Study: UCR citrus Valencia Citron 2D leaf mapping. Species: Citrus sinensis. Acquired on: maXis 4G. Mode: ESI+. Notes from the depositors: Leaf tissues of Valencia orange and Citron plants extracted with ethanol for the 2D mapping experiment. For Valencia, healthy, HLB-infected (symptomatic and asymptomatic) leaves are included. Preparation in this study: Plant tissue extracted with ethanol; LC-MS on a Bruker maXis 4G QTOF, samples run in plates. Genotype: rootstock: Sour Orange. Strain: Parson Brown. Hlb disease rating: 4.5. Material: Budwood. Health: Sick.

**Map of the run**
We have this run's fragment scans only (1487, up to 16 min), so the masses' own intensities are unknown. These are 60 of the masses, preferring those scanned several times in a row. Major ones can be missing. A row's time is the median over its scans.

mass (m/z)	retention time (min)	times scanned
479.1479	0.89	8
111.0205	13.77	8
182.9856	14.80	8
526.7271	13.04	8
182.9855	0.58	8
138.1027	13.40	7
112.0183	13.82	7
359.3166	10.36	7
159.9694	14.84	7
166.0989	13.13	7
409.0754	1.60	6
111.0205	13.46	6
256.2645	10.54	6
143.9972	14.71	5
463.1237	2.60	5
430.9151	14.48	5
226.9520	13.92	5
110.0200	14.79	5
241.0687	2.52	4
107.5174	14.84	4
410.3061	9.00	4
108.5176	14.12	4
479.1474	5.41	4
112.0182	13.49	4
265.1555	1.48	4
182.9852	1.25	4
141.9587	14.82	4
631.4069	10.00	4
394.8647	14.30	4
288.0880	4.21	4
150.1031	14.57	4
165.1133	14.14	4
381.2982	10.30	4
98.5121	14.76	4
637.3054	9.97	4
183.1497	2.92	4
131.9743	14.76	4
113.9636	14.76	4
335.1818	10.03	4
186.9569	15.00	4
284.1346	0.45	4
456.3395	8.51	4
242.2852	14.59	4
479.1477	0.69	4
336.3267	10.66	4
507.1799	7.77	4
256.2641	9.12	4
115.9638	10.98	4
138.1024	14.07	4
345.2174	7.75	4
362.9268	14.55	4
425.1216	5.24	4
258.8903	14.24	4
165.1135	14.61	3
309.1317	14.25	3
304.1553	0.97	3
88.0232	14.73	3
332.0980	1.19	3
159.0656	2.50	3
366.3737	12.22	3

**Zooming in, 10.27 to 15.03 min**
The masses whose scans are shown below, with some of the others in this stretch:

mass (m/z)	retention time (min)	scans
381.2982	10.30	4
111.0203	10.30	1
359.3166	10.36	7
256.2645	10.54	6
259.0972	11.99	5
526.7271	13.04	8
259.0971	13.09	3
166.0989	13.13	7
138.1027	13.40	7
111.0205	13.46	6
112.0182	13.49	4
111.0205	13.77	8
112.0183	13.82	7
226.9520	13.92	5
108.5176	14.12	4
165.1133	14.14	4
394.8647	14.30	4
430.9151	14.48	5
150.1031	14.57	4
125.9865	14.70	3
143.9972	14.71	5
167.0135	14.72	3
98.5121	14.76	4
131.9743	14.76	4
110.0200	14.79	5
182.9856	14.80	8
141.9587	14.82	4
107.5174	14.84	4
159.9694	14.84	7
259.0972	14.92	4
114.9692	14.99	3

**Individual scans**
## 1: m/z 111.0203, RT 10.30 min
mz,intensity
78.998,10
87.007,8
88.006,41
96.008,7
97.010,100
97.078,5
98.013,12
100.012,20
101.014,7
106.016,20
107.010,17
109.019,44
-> Low-mass fragments fit 96.008 C4H2NO2+.

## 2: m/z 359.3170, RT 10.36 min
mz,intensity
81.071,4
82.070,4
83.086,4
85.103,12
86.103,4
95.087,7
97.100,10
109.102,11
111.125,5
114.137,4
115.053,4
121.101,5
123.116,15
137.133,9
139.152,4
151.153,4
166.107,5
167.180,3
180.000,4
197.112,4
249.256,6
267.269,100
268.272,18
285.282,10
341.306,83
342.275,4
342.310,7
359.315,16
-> Composition C21H43O4+; not identified further. Confidence 1.00. Class: Glycerolipids.
Peak formulas, by exact mass: 85.103 C6H13+; 97.100 C7H13+; 109.102 C8H13+; 121.101 C9H13+; 123.116 C9H15+; 137.133 C10H17+; 249.256 C18H33+; 267.269 C18H35O+ (loss of C3H8O3); 341.306 C21H41O3+ (loss of H2O); 359.315 C21H43O4+ precursor

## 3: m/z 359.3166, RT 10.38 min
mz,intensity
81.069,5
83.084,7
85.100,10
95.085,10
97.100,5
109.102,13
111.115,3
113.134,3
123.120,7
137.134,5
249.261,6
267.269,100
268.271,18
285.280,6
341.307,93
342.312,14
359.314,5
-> Composition C21H43O4+; not identified further. Confidence 1.00. Class: Glycerolipids.
Peak formulas, by exact mass: 81.069 C6H9+; 83.084 C6H11+; 85.100 C6H13+; 95.085 C7H11+; 97.100 C7H13+; 109.102 C8H13+; 137.134 C10H17+; 267.269 C18H35O+ (loss of C3H8O3); 285.280 C18H37O2+ (loss of C3H6O2); 341.307 C21H41O3+ (loss of H2O); 359.314 C21H43O4+ precursor

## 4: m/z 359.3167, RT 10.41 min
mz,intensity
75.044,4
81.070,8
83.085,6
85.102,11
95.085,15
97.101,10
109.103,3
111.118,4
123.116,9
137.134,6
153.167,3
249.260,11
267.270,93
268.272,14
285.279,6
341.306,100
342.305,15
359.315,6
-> Composition C21H43O4+; not identified further. Confidence 1.00. Class: Glycerolipids.
Peak formulas, by exact mass: 75.044 C3H7O2+; 81.070 C6H9+; 83.085 C6H11+; 85.102 C6H13+; 95.085 C7H11+; 97.101 C7H13+; 123.116 C9H15+; 267.270 C18H35O+ (loss of C3H8O3); 285.279 C18H37O2+ (loss of C3H6O2); 341.306 C21H41O3+ (loss of H2O); 359.315 C21H43O4+ precursor

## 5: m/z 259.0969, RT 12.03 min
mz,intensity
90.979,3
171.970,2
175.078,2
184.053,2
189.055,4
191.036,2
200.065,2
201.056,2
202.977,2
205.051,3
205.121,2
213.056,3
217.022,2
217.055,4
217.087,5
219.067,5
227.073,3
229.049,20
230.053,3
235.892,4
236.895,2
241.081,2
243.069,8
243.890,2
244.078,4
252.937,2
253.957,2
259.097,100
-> Composition C15H15O4+; not identified further. Confidence 0.99.
Structure candidates for C15H14O4 [M+H]+, most likely first: 5-Methoxyseselin, COc1cc2c(c3oc(=O)ccc13)C=CC(C)(C)O2, p=0.10; 4-methoxy-8,8-dimethylpyrano[2,3-f]chromen-2-one, COc1cc(=O)oc2c3c(ccc12)OC(C)(C)C=C3, p=0.07; Alloxanthoxyletin, COc1cc2oc(=O)ccc2c2c1C=CC(C)(C)O2, p=0.07; Xanthoxyletin, COc1c2c(cc3oc(=O)ccc13)OC(C)(C)C=C2, p=0.05; not listed, p=0.71
Peak formulas, by exact mass: 189.055 C11H9O3+ (loss of C4H6O); 201.056 C12H9O3+ (loss of C3H6O); 205.051 C11H9O4+ (loss of C4H6); 213.056 C13H9O3+ (loss of C2H6O); 217.087 C13H13O3+ (loss of C2H2O); 219.067 C12H11O4+ (loss of C3H4); 229.049 C13H9O4+ (loss of C2H6); 259.097 C15H15O4+ precursor

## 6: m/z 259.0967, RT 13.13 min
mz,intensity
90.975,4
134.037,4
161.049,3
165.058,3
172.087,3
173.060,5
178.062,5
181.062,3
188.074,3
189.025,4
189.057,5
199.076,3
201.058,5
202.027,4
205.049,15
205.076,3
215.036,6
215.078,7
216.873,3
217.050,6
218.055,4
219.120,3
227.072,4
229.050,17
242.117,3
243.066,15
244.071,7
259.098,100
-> Composition C15H15O4+; not identified further. Confidence 0.95.
Peak formulas, by exact mass: 173.060 C11H9O2+ (loss of C4H6O2); 199.076 C13H11O2+ (loss of C2H4O2); 205.049 C11H9O4+ (loss of C4H6); 215.036 C12H7O4+ (loss of C3H8); 217.050 C12H9O4+ (loss of C3H6); 227.072 C14H11O3+ (loss of CH4O); 229.050 C13H9O4+ (loss of C2H6); 243.066 C14H11O4+ (loss of CH4); 259.098 C15H15O4+ precursor

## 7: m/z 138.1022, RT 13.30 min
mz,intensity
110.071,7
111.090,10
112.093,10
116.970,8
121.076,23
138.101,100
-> C7H12N3+; most likely C7H11N3 as [M+H]+. No structure assigned. Confidence 0.93.
Structure candidates for C7H11N3 [M+H]+, most likely first: N=CC1=NCCCC1=CN, p=0.15; 3,4-diimino-2,5-dimethylcyclopenten-1-amine, CC1=C(N)C(C)C(=N)C1=N, p=0.05; 4,5,6,7-tetrahydro-1H-indazol-5-amine, NC1CCc2[nH]ncc2C1, p=0.03; not listed, p=0.77
Peak formulas, by exact mass: 110.071 C5H8N3+ (loss of C2H4); 111.090 C6H11N2+ (loss of HCN); 121.076 C7H9N2+ (loss of NH3); 138.101 C7H12N3+ precursor

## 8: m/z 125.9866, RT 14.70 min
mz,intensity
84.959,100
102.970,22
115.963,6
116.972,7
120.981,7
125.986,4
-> Likely calcium adduct ion: CaC3H4NO2+. Confidence 0.65.

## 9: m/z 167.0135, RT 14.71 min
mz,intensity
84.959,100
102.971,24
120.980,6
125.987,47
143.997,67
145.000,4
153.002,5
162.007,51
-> Likely manganese adduct ion: MnC6H10NO+. Confidence 0.63.

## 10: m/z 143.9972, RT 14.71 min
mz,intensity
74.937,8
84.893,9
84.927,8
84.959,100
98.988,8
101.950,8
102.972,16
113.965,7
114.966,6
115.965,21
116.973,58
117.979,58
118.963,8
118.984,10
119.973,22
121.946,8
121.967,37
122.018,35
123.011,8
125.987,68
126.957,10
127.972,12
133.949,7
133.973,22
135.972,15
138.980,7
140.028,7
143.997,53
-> Likely inorganic or metal-containing ion. Confidence 0.80.

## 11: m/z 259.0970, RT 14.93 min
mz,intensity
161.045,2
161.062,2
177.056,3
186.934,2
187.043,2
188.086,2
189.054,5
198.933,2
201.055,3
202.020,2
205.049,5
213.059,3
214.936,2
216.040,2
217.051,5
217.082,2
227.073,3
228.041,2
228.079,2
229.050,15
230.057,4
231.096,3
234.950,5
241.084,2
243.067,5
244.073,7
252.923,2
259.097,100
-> Composition C15H15O4+; not identified further. Confidence 1.00.
Structure candidates for C15H14O4 [M+H]+, most likely first: Ptaeroxylin, CC1=CCc2c(cc3oc(C)cc(=O)c3c2O)OC1, p=0.21; not listed, p=0.79
Peak formulas, by exact mass: 189.054 C11H9O3+ (loss of C4H6O); 201.055 C12H9O3+ (loss of C3H6O); 205.049 C11H9O4+ (loss of C4H6); 229.050 C13H9O4+ (loss of C2H6); 241.084 C15H13O3+ (loss of H2O); 243.067 C14H11O4+ (loss of CH4); 259.097 C15H15O4+ precursor

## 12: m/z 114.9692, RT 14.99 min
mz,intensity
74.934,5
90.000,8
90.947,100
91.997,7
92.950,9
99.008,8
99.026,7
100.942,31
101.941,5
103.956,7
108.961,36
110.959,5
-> Likely inorganic or metal-containing ion. Confidence 0.80.

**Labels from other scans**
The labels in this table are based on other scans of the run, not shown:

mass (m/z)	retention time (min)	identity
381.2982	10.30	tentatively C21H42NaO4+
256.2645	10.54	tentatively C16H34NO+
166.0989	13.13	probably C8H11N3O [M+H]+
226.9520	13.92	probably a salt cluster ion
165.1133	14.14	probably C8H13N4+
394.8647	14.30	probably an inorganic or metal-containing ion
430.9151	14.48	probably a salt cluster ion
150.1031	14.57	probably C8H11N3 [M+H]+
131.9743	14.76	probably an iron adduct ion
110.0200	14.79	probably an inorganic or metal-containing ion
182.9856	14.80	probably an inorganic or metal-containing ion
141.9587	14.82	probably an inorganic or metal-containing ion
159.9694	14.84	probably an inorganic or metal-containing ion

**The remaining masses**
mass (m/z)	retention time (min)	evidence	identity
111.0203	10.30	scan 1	no label
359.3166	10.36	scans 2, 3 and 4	C21H43O4+
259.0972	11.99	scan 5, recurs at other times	C15H15O4+ (perhaps background, or a peak's tail)
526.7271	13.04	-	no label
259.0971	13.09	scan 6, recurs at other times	C15H15O4+ (perhaps background, or a peak's tail)
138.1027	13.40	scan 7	probably C7H11N3 [M+H]+
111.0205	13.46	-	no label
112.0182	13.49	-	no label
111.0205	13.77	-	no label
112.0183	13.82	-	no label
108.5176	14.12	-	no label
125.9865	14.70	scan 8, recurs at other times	probably a calcium adduct ion (perhaps background, or a peak's tail)
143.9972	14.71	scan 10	probably an inorganic or metal-containing ion
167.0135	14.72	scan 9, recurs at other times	probably a manganese adduct ion (perhaps background, or a peak's tail)
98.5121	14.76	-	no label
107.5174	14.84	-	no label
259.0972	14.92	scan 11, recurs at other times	C15H15O4+ (perhaps background, or a peak's tail)
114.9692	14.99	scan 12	probably an inorganic or metal-containing ion